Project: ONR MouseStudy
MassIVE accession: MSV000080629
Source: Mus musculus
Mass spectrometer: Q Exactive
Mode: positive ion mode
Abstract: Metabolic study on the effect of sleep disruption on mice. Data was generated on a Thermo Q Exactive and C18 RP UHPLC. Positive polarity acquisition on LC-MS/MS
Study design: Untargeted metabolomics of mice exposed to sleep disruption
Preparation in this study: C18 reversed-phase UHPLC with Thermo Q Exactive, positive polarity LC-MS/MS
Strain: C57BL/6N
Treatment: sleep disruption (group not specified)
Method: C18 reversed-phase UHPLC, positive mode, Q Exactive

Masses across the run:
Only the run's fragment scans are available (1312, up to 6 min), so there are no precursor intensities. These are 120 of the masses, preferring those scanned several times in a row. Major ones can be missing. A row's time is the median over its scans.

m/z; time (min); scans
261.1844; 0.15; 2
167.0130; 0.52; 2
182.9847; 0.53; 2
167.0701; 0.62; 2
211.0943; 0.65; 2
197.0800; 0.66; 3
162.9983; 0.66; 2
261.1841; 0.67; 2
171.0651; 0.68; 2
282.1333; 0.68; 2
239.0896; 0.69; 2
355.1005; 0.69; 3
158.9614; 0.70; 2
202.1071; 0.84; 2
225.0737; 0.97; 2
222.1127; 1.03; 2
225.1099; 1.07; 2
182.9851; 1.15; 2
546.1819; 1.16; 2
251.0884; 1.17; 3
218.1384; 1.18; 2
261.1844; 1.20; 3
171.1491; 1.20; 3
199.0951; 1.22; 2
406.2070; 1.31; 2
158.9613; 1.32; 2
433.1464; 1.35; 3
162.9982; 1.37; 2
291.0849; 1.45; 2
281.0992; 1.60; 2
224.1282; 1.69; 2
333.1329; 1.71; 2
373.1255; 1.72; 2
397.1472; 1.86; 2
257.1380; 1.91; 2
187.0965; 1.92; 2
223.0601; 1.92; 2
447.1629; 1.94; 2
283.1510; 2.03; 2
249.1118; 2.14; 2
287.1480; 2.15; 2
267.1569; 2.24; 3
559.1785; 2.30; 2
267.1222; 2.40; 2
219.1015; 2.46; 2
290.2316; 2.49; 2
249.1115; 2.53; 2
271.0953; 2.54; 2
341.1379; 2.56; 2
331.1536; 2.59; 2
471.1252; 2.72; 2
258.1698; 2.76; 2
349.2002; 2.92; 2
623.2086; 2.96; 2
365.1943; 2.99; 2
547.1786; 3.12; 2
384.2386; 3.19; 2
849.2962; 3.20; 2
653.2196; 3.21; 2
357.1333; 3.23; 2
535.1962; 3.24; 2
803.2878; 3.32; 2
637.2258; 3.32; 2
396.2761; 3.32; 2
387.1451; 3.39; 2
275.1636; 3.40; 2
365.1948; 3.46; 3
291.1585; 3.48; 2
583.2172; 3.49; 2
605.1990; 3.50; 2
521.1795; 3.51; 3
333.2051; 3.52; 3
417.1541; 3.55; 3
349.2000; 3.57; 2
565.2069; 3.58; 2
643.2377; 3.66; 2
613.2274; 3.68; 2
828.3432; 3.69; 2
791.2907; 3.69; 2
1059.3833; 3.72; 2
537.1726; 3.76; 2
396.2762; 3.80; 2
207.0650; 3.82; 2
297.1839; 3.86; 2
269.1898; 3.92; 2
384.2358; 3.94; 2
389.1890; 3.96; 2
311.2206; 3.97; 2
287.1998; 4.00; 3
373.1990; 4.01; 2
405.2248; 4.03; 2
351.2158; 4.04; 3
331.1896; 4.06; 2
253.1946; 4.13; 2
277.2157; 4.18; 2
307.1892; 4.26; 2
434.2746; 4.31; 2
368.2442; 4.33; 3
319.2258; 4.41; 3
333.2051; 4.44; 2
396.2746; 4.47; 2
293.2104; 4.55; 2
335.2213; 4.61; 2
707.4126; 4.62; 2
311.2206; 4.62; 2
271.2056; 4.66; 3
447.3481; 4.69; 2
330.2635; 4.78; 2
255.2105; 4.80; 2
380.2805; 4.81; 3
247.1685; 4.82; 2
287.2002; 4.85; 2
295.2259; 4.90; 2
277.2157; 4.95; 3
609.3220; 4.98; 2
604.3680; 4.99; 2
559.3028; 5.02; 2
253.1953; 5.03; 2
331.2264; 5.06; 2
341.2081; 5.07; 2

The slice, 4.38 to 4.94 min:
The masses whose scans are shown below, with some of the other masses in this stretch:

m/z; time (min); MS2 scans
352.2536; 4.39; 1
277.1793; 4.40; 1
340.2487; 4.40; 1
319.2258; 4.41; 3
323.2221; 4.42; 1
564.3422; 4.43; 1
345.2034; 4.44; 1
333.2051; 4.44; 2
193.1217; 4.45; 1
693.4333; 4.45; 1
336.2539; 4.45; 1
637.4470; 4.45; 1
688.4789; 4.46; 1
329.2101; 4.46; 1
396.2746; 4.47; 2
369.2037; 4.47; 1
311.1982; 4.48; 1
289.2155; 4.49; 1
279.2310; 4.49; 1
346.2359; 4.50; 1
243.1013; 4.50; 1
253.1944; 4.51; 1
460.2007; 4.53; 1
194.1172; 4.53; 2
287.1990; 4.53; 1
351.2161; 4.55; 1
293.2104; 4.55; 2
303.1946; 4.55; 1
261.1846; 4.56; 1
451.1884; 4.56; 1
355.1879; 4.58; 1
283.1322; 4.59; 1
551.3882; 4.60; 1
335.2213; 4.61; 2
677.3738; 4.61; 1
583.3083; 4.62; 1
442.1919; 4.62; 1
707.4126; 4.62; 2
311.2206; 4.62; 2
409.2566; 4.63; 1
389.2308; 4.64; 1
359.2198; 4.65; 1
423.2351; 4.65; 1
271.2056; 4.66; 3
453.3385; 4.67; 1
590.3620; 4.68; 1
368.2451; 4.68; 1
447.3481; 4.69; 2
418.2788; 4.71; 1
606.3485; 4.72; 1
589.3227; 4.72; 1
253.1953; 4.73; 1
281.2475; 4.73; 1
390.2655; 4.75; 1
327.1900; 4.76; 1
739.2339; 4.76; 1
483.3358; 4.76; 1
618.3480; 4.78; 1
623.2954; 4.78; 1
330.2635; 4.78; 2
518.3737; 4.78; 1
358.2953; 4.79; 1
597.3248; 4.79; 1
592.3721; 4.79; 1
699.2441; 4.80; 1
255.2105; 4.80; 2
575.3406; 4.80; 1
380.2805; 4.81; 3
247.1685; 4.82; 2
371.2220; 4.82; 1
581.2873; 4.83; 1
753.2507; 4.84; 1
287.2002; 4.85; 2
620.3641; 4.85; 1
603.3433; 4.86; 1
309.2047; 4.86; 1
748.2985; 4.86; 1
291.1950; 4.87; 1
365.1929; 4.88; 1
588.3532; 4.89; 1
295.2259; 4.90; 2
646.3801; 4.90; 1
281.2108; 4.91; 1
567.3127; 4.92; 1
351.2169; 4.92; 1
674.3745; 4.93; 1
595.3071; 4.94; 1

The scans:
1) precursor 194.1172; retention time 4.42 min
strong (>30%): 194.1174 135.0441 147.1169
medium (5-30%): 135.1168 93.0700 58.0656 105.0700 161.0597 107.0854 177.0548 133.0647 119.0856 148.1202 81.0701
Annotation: Ion formula C11H16NO2+; adduct and structure open. (p = 0.99).
Assigned peaks:
m/z 81.0701 C6H9+
m/z 93.0700 C7H9+
m/z 105.0700 C8H9+
m/z 107.0854 C8H11+
m/z 119.0856 C9H11+
m/z 133.0647 C9H9O+
m/z 135.0441 C8H7O2+
m/z 135.1168 C10H15+
m/z 194.1174 precursor

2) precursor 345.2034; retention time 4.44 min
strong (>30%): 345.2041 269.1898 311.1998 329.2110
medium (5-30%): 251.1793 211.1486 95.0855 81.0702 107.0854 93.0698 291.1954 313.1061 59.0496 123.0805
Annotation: Likely formula C19H30O4 ([M+Na]+, ion C19H30NaO4+). This ion alone may not settle the call. (p = 0.76).
Assigned peaks:
m/z 59.0496 C3H7O+
m/z 81.0702 C6H9+
m/z 93.0698 C7H9+
m/z 95.0855 C7H11+
m/z 107.0854 C8H11+
m/z 123.0805 C8H11O+
m/z 211.1486 C16H19+
m/z 251.1793 C19H23+
m/z 269.1898 C19H25O+
m/z 291.1954 C18H27O3+
m/z 345.2041 precursor

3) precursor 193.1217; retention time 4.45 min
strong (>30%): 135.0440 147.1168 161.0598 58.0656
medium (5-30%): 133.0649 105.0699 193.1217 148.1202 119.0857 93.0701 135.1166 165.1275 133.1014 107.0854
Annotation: Likely formula C12H16O2 ([M+H]+, ion C12H17O2+). (p = 0.93).
Assigned peaks:
m/z 93.0701 C7H9+
m/z 105.0699 C8H9+
m/z 107.0854 C8H11+
m/z 119.0857 C9H11+
m/z 133.0649 C9H9O+
m/z 133.1014 C10H13+
m/z 135.0440 C8H7O2+
m/z 135.1166 C10H15+
m/z 147.1168 C11H15+
m/z 165.1275 C11H17O+
m/z 193.1217 precursor
Structure candidates for C12H16O2 [M+H]+, most likely first:
0.37 Senkyunolide A, CCCCC1OC(=O)C2=C1CCC=C2
0.08 5-methyl-2-oxatricyclo[6.3.1.04,12]dodec-7-en-3-one, CC1CC=C2CCCC3OC(=O)C1C23
0.03 CCC1(C)C2OC(=O)C3C=CCCC321
0.52 other

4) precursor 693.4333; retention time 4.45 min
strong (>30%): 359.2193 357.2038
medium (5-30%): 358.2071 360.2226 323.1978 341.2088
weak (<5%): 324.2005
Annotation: Ranked ion formulas (unconfirmed): C35H66O11P+ 0.27.

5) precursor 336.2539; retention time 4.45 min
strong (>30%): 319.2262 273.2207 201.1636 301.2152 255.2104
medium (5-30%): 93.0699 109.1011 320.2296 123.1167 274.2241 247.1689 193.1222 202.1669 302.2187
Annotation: Likely formula C20H30O3 ([M+NH4]+, ion C20H34NO3+). (p = 0.96). Class: Prenol lipids.
Assigned peaks:
m/z 93.0699 C7H9+
m/z 109.1011 C8H13+
m/z 123.1167 C9H15+
m/z 193.1222 C12H17O2+
m/z 201.1636 C15H21+
m/z 247.1689 C16H23O2+
m/z 255.2104 C19H27+
m/z 273.2207 C19H29O+
m/z 301.2152 C20H29O2+
m/z 319.2262 C20H31O3+
Structure candidates for C20H30O3 [M+NH4]+, most likely first:
0.45 Isosteviol, CC12CCC3C(CCC4C(C)(C(=O)O)CCCC34C)(CC1=O)C2
0.05 CC(C)C1=CC2(O)CCC3C(C)(C)CCCC34C(=O)OC24CC1
0.50 other

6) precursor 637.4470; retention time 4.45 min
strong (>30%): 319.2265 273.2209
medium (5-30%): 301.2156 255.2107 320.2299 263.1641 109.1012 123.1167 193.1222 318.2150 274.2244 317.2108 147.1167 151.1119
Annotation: Comes out with scan 5, and the two masses fit one molecule, C20H30O3, as [M+NH4]+ there and [2M+H]+ here. That would make the ion C40H61O6+.
Assigned peaks:
m/z 109.1012 C8H13+
m/z 123.1167 C9H15+
m/z 147.1167 C11H15+
m/z 151.1119 C10H15O+
m/z 193.1222 C12H17O2+
m/z 255.2107 C19H27+
m/z 263.1641 C16H23O3+
m/z 273.2209 C19H29O+
m/z 301.2156 C20H29O2+
m/z 317.2108 C20H29O3+
m/z 319.2265 C20H31O3+

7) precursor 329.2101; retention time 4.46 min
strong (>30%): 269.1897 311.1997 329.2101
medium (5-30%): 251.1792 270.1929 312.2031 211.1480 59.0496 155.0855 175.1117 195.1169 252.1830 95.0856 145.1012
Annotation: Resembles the [M+H-H2O]+ spectrum of 9-hydroxy-7-(2-hydroxypropan-2-yl)-1,4a-dimethyl-2,3,4,9,10,10a-hexahydrophenanthrene-1-carboxylic acid (CC(C)(O)c1ccc2c(c1)C(O)CC1C(C)(C(=O)O)CCCC21C, m/z 315.1955); the precursor differs by +CH2. Ion formula C21H29O3+. Reads as one more CH2 (methylated form or homolog). Treat the relationship as a lead only.
Assigned peaks:
m/z 59.0496 C3H7O+
m/z 95.0856 C7H11+
m/z 145.1012 C11H13+
m/z 155.0855 C12H11+
m/z 175.1117 C12H15O+
m/z 195.1169 C15H15+
m/z 211.1480 C16H19+
m/z 251.1792 C19H23+
m/z 269.1897 C19H25O+
m/z 311.1997 C21H27O2+
m/z 329.2101 precursor

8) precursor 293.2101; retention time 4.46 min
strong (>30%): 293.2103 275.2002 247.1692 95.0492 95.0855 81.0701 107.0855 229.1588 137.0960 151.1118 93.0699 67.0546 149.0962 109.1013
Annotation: Ion formula C18H29O3+; adduct and structure open. (p = 0.99).
Assigned peaks:
m/z 67.0546 C5H7+
m/z 81.0701 C6H9+
m/z 93.0699 C7H9+
m/z 95.0492 C6H7O+
m/z 95.0855 C7H11+
m/z 107.0855 C8H11+
m/z 109.1013 C8H13+
m/z 137.0960 C9H13O+
m/z 149.0962 C10H13O+
m/z 151.1118 C10H15O+
m/z 229.1588 C16H21O+
m/z 247.1692 C16H23O2+
m/z 275.2002 C18H27O2+
m/z 293.2103 precursor

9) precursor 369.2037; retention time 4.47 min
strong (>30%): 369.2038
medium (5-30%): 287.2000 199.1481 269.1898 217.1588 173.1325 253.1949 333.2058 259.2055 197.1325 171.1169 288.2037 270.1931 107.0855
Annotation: Likely formula C21H30O4 ([M+Na]+, ion C21H30NaO4+). (p = 0.95).
Assigned peaks:
m/z 107.0855 C8H11+
m/z 171.1169 C13H15+
m/z 173.1325 C13H17+
m/z 197.1325 C15H17+
m/z 199.1481 C15H19+
m/z 217.1588 C15H21O+
m/z 253.1949 C19H25+
m/z 259.2055 C18H27O+
m/z 269.1898 C19H25O+
m/z 287.2000 C19H27O2+
m/z 333.2058 C20H29O4+
m/z 369.2038 precursor
Structure candidates for C21H30O4 [M+Na]+, most likely first:
0.13 Corticosterone, CC12CCC(=O)C=C1CCC1C2C(O)CC2(C)C(C(=O)CO)CCC12
0.87 other

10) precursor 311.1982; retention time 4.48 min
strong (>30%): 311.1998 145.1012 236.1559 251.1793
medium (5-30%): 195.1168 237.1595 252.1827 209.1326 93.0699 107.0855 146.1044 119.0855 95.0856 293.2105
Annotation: Ion formula C21H27O2+; adduct and structure open. (p = 1.00).
Assigned peaks:
m/z 93.0699 C7H9+
m/z 95.0856 C7H11+
m/z 107.0855 C8H11+
m/z 119.0855 C9H11+
m/z 145.1012 C11H13+
m/z 195.1168 C15H15+
m/z 209.1326 C16H17+
m/z 236.1559 C18H20+•
m/z 251.1793 C19H23+
m/z 311.1998 precursor
Structure candidates, most likely first:
0.20 Methyl 7,15-dihydroxydehydroabietate, COC(=O)C1(C)CCCC2(C)c3ccc(C(C)(C)O)cc3C(O)CC12 as [M+H-2H2O]+
0.17 COC(=O)C1(C)CCCC2(C)C1=CC(O)c1cc(C(C)C)ccc12 as [M+H-H2O]+
0.63 other

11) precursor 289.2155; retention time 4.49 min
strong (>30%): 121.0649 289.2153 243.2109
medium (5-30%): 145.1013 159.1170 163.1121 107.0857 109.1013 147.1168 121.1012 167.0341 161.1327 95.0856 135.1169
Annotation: Ion formula C19H29O2+; adduct and structure open. (p = 1.00).
Assigned peaks:
m/z 95.0856 C7H11+
m/z 107.0857 C8H11+
m/z 109.1013 C8H13+
m/z 121.0649 C8H9O+
m/z 121.1012 C9H13+
m/z 135.1169 C10H15+
m/z 145.1013 C11H13+
m/z 147.1168 C11H15+
m/z 159.1170 C12H15+
m/z 161.1327 C12H17+
m/z 163.1121 C11H15O+
m/z 243.2109 C18H27+
m/z 289.2153 precursor

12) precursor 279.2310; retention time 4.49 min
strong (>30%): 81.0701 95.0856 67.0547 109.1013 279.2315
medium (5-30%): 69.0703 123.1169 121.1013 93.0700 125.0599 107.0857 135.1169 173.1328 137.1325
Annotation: Ion formula C18H31O2+; adduct and structure open. (p = 1.00). Class: Fatty Acyls.
Assigned peaks:
m/z 67.0547 C5H7+
m/z 69.0703 C5H9+
m/z 81.0701 C6H9+
m/z 93.0700 C7H9+
m/z 95.0856 C7H11+
m/z 107.0857 C8H11+
m/z 109.1013 C8H13+
m/z 121.1013 C9H13+
m/z 123.1169 C9H15+
m/z 125.0599 C7H9O2+
m/z 135.1169 C10H15+
m/z 137.1325 C10H17+
m/z 279.2315 precursor

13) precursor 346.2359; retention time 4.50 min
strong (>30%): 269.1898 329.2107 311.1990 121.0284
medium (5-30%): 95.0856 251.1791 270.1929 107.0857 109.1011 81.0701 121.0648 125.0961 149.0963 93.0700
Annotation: Likely formula C21H28O3 ([M+NH4]+, ion C21H32NO3+). (p = 0.93).
Assigned peaks:
m/z 81.0701 C6H9+
m/z 93.0700 C7H9+
m/z 95.0856 C7H11+
m/z 107.0857 C8H11+
m/z 109.1011 C8H13+
m/z 121.0284 C7H5O2+
m/z 121.0648 C8H9O+
m/z 125.0961 C8H13O+
m/z 149.0963 C10H13O+
m/z 251.1791 C19H23+
m/z 269.1898 C19H25O+
m/z 311.1990 C21H27O2+
m/z 329.2107 C21H29O3+

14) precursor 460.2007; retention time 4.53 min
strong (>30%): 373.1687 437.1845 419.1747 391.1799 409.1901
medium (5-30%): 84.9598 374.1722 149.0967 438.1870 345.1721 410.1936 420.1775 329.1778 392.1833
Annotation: Small ions: 149.0967 C10H13O+.

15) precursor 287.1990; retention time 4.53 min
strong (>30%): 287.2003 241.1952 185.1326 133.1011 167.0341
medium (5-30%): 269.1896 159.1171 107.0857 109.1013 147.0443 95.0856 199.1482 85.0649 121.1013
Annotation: Ion formula C19H27O2+; adduct and structure open. (p = 0.99).
Assigned peaks:
m/z 85.0649 C5H9O+
m/z 95.0856 C7H11+
m/z 107.0857 C8H11+
m/z 109.1013 C8H13+
m/z 121.1013 C9H13+
m/z 133.1011 C10H13+
m/z 147.0443 C9H7O2+
m/z 159.1171 C12H15+
m/z 185.1326 C14H17+
m/z 199.1482 C15H19+
m/z 241.1952 C18H25+
m/z 269.1896 C19H25O+
m/z 287.2003 precursor

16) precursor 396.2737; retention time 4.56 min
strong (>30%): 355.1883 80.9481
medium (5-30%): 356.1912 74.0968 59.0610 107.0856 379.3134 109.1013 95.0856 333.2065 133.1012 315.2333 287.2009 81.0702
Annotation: Ion formula C22H38NO5+; adduct and structure open. A better scan would help confirm this. Some main peaks are unassigned, so the spectrum may be mixed.

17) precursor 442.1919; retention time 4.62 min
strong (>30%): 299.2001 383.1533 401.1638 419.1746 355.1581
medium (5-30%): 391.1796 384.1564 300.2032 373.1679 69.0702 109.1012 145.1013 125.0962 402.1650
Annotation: Small ions: 145.1013 C11H13+, 125.0962 C8H13O+, 109.1012 C8H13+, 69.0702 C5H9+.

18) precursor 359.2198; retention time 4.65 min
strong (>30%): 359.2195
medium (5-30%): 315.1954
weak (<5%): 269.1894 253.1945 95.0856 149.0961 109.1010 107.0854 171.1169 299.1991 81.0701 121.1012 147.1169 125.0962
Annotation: Likely formula C20H32O4 ([M+Na]+, ion C20H32NaO4+). This ion alone may not settle the call. (p = 0.92).
Assigned peaks:
m/z 81.0701 C6H9+
m/z 95.0856 C7H11+
m/z 107.0854 C8H11+
m/z 109.1010 C8H13+
m/z 121.1012 C9H13+
m/z 125.0962 C8H13O+
m/z 147.1169 C11H15+
m/z 149.0961 C10H13O+
m/z 171.1169 C13H15+
m/z 253.1945 C19H25+
m/z 269.1894 C19H25O+
m/z 299.1991 C18H28NaO2+
m/z 359.2195 precursor

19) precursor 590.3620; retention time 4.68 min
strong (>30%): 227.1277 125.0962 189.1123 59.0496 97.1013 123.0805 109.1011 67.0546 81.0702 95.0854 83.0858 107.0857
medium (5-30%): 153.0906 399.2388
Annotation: Small ions: 125.0962 C8H13O+, 123.0805 C8H11O+, 109.1011 C8H13+, 107.0857 C8H11+, 97.1013 C7H13+, 95.0854 C7H11+, 83.0858 C6H11+, 81.0702 C6H9+, 67.0546 C5H7+, 59.0496 C3H7O+. Ranked ion formulas (unconfirmed): C32H52N3O5S+ 0.08.

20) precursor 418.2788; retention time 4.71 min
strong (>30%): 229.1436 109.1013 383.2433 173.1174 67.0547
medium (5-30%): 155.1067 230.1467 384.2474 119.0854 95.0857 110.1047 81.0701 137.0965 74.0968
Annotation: Best ion formula, uncertain: C21H40NO7+.
Assigned peaks:
m/z 67.0547 C5H7+
m/z 81.0701 C6H9+
m/z 95.0857 C7H11+
m/z 109.1013 C8H13+
m/z 119.0854 C9H11+
m/z 137.0965 C9H13O+
m/z 155.1067 C9H15O2+
m/z 173.1174 C9H17O3+
m/z 229.1436 C12H21O4+
m/z 383.2433 C21H35O6+

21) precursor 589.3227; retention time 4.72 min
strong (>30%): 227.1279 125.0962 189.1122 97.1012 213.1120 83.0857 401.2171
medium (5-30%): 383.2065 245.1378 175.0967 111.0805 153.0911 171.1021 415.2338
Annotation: Best ion formula, uncertain: C29H49O12+.
Assigned peaks:
m/z 83.0857 C6H11+
m/z 97.1012 C7H13+
m/z 111.0805 C7H11O+
m/z 125.0962 C8H13O+
m/z 153.0911 C9H13O2+
m/z 171.1021 C9H15O3+
m/z 175.0967 C8H15O4+
m/z 189.1122 C9H17O4+
m/z 213.1120 C11H17O4+
m/z 227.1279 C12H19O4+
m/z 245.1378 C12H21O5+
m/z 383.2065 C20H31O7+
m/z 401.2171 C20H33O8+
m/z 415.2338 C21H35O8+

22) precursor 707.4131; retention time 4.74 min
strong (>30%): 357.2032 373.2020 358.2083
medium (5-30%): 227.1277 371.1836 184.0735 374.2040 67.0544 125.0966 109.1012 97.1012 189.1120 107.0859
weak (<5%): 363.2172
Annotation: Best ion formula, uncertain: C40H60NaO9+. (p = 0.58).
Assigned peaks:
m/z 67.0544 C5H7+
m/z 97.1012 C7H13+
m/z 107.0859 C8H11+
m/z 109.1012 C8H13+
m/z 125.0966 C8H13O+
m/z 189.1120 C9H17O4+
m/z 227.1277 C12H19O4+
m/z 357.2032 C20H30NaO4+
m/z 363.2172 C21H31O5+
m/z 373.2020 C22H29O5+

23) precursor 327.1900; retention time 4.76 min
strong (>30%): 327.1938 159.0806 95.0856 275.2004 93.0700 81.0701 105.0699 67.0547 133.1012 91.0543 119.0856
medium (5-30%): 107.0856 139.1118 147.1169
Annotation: Small ions: 147.1169 C11H15+, 139.1118 C9H15O+, 133.1012 C10H13+, 119.0856 C9H11+, 107.0856 C8H11+, 105.0699 C8H9+, 95.0856 C7H11+, 93.0700 C7H9+, 91.0543 C7H7+, 81.0701 C6H9+, 67.0547 C5H7+. Often a marker: 91.0543 (benzyl or tropylium); isomers are possible.

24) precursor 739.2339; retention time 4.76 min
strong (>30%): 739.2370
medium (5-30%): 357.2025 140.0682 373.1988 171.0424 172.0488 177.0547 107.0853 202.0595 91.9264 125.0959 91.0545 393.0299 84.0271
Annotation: Small ions: 107.0853 C8H11+, 91.0545 C7H7+. Often a marker: 91.0545 (benzyl or tropylium); isomers are possible.

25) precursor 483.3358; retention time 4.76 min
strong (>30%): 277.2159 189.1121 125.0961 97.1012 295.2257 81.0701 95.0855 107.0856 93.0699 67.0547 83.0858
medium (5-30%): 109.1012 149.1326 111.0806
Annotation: Small ions: 149.1326 C11H17+, 125.0961 C8H13O+, 111.0806 C7H11O+, 109.1012 C8H13+, 107.0856 C8H11+, 97.1012 C7H13+, 95.0855 C7H11+, 93.0699 C7H9+, 83.0858 C6H11+, 81.0701 C6H9+, 67.0547 C5H7+.

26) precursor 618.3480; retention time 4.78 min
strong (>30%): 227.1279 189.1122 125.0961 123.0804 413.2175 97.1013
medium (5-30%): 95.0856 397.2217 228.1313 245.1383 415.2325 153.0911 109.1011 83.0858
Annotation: Ranked ion formulas (unconfirmed): C30H52NO12+ 0.59. Assuming C30H52NO12+: assigned product ions: 415.2325 C21H35O8+, 413.2175 C21H33O8+, 397.2217 C21H33O7+, 245.1383 C12H21O5+, 227.1279 C12H19O4+, 189.1122 C9H17O4+, 153.0911 C9H13O2+, 125.0961 C8H13O+, 123.0804 C8H11O+, 109.1011 C8H13+, 97.1013 C7H13+, 95.0856 C7H11+, 83.0858 C6H11+.

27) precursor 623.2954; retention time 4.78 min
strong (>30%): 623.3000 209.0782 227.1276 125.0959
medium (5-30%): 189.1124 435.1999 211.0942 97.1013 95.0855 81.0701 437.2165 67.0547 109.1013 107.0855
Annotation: Small ions: 109.1013 C8H13+, 107.0855 C8H11+, 97.1013 C7H13+, 95.0855 C7H11+, 81.0701 C6H9+, 67.0547 C5H7+.

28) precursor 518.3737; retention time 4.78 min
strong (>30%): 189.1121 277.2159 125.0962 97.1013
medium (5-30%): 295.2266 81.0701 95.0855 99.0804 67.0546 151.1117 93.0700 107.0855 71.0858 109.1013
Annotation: Small ions: 151.1117 C10H15O+, 125.0962 C8H13O+, 109.1013 C8H13+, 107.0855 C8H11+, 99.0804 C6H11O+, 97.1013 C7H13+, 95.0855 C7H11+, 93.0700 C7H9+, 81.0701 C6H9+, 71.0858 C5H11+, 67.0546 C5H7+.

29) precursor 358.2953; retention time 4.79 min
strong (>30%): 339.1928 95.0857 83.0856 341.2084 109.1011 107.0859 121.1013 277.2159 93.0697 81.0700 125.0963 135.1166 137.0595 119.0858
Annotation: Ion formula C20H40NO4+; adduct and structure open. (p = 0.97). Class: Fatty Acyls. A better scan would help confirm this.
Assigned peaks:
m/z 81.0700 C6H9+
m/z 83.0856 C6H11+
m/z 93.0697 C7H9+
m/z 95.0857 C7H11+
m/z 107.0859 C8H11+
m/z 109.1011 C8H13+
m/z 119.0858 C9H11+
m/z 121.1013 C9H13+
m/z 125.0963 C8H13O+
m/z 135.1166 C10H15+
m/z 137.0595 C8H9O2+
m/z 277.2159 C18H29O2+

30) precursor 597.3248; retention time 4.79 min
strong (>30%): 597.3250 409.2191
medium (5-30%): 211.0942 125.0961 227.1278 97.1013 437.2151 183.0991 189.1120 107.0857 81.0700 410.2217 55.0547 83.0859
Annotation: Best ion formula, uncertain: C29H50NaO11+.
Assigned peaks:
m/z 55.0547 C4H7+
m/z 81.0700 C6H9+
m/z 83.0859 C6H11+
m/z 97.1013 C7H13+
m/z 107.0857 C8H11+
m/z 125.0961 C8H13O+
m/z 183.0991 C8H16NaO3+
m/z 189.1120 C9H17O4+
m/z 211.0942 C9H16NaO4+
m/z 227.1278 C12H19O4+
m/z 409.2191 C20H34NaO7+
m/z 437.2151 C21H34NaO8+
m/z 597.3250 precursor

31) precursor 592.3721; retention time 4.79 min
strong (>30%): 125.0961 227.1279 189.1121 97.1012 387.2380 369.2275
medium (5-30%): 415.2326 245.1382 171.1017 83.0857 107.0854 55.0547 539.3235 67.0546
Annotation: Likely formula C29H50O11 ([M+NH4]+, ion C29H54NO11+). (p = 1.00).
Assigned peaks:
m/z 55.0547 C4H7+
m/z 67.0546 C5H7+
m/z 83.0857 C6H11+
m/z 97.1012 C7H13+
m/z 107.0854 C8H11+
m/z 125.0961 C8H13O+
m/z 171.1017 C9H15O3+
m/z 189.1121 C9H17O4+
m/z 227.1279 C12H19O4+
m/z 245.1382 C12H21O5+
m/z 369.2275 C20H33O6+
m/z 387.2380 C20H35O7+
m/z 415.2326 C21H35O8+
m/z 539.3235 C29H47O9+

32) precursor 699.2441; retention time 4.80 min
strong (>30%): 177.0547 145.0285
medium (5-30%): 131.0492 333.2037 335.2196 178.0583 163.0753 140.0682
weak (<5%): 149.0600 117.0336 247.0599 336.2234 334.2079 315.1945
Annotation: Best ion formula, uncertain: C39H39O12+. (p = 0.66).
Assigned peaks:
m/z 131.0492 C9H7O+
m/z 145.0285 C9H5O2+
m/z 149.0600 C9H9O2+
m/z 163.0753 C10H11O2+
m/z 177.0547 C10H9O3+

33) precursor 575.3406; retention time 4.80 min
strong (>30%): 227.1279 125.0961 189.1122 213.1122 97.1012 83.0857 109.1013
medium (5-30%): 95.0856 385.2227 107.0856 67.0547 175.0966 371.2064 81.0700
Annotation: Best ion formula, uncertain: C29H51O11+.
Assigned peaks:
m/z 67.0547 C5H7+
m/z 81.0700 C6H9+
m/z 83.0857 C6H11+
m/z 95.0856 C7H11+
m/z 97.1012 C7H13+
m/z 107.0856 C8H11+
m/z 109.1013 C8H13+
m/z 125.0961 C8H13O+
m/z 175.0966 C8H15O4+
m/z 189.1122 C9H17O4+
m/z 213.1122 C11H17O4+
m/z 227.1279 C12H19O4+
m/z 371.2064 C19H31O7+
m/z 385.2227 C20H33O7+

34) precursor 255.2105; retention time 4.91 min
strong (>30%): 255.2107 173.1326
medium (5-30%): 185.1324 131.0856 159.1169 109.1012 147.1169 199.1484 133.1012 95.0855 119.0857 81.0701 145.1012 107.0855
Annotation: Ion formula C19H27+; adduct and structure open. (p = 1.00).
Assigned peaks:
m/z 81.0701 C6H9+
m/z 95.0855 C7H11+
m/z 107.0855 C8H11+
m/z 109.1012 C8H13+
m/z 119.0857 C9H11+
m/z 131.0856 C10H11+
m/z 133.1012 C10H13+
m/z 145.1012 C11H13+
m/z 147.1169 C11H15+
m/z 159.1169 C12H15+
m/z 173.1326 C13H17+
m/z 185.1324 C14H17+
m/z 199.1484 C15H19+
m/z 255.2107 precursor

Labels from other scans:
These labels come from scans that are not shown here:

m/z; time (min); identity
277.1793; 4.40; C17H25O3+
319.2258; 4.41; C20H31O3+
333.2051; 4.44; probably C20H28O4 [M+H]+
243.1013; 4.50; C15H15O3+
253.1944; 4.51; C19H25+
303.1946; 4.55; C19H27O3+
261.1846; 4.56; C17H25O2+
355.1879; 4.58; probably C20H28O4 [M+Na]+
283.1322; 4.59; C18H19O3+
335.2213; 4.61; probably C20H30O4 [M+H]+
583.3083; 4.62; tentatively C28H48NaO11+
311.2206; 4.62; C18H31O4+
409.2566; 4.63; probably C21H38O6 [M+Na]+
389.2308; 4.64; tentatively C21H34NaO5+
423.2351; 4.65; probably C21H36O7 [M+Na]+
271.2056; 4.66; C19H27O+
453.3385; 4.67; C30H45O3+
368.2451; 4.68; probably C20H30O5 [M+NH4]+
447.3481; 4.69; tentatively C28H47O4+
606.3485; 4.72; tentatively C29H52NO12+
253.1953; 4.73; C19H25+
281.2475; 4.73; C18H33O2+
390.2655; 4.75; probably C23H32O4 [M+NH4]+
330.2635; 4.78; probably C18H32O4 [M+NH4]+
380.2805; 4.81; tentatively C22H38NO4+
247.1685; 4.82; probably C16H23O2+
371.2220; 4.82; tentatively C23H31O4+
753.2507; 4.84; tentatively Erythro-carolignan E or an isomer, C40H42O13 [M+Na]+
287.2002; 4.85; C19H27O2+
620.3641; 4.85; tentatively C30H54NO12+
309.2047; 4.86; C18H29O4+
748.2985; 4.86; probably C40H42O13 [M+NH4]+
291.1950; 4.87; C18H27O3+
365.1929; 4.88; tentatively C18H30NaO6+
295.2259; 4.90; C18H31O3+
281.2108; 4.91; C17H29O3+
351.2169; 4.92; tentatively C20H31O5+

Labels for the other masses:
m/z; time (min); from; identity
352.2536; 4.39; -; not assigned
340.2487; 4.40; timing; probably [M+NH4]+ of the molecule that gives 345.2034 (C19H30O4)
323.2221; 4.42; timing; probably [M+H]+ of the molecule that gives 345.2034 (C19H30O4)
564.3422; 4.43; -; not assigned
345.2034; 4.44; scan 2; probably C19H30O4 [M+Na]+
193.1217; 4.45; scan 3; probably C12H16O2 [M+H]+
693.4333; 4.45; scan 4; not assigned
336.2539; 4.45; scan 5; probably C20H30O3 [M+NH4]+
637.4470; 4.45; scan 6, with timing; probably [2M+H]+ of the molecule that gives 336.2539 (C20H30O3)
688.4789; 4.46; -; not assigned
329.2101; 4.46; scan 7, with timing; probably [M+H]+ of the molecule that gives 346.2359 (C21H28O3)
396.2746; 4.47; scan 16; probably C22H38NO5+ (the spectrum may be mixed)
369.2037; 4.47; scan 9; probably C21H30O4 [M+Na]+
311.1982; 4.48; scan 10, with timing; probably [M+H-H2O]+ of the molecule that gives 346.2359 (C21H28O3)
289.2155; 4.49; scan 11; C19H29O2+
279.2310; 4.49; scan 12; C18H31O2+
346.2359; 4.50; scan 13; probably C21H28O3 [M+NH4]+
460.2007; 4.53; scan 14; not assigned
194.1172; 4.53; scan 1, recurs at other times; C11H16NO2+ (perhaps background, or a peak's tail)
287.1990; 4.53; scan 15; C19H27O2+
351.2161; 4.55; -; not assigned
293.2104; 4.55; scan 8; C18H29O3+
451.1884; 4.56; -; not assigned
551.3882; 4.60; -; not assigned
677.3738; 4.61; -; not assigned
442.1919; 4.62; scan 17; not assigned
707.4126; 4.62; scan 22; tentatively C40H60NaO9+
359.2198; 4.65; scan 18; probably C20H32O4 [M+Na]+
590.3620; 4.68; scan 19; not assigned
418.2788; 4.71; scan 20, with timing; probably [M+NH4]+ of the molecule that gives 423.2351 (C21H36O7)
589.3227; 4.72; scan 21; tentatively C29H49O12+
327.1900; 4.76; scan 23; not assigned
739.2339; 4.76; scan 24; not assigned
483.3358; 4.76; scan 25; not assigned
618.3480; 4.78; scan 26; not assigned
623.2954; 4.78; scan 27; not assigned
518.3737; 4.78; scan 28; not assigned
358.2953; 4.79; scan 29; probably C20H40NO4+
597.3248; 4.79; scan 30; tentatively C29H50NaO11+
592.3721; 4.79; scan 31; probably C29H50O11 [M+NH4]+
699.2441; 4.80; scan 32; tentatively C39H39O12+
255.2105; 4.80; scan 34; C19H27+
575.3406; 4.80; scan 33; tentatively C29H51O11+
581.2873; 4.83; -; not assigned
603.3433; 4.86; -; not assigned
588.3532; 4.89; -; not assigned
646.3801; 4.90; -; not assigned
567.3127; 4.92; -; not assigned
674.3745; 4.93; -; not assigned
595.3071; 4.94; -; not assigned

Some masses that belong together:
- At 4.44 min, 3 masses probably come from one molecule, C19H30O4: 345.2034 [M+Na]+, 323.2221 [M+H]+ and 340.2487 [M+NH4]+.
- At 4.45 min, 2 masses probably come from one molecule, C20H30O3: 336.2539 [M+NH4]+ and 637.4470 [2M+H]+.
- At 4.50 min, 3 masses probably come from one molecule, C21H28O3: 346.2359 [M+NH4]+, 329.2101 [M+H]+ and 311.1982 [M+H-H2O]+.
- At 4.65 min, 2 masses probably come from one molecule, C21H36O7: 423.2351 [M+Na]+ and 418.2788 [M+NH4]+.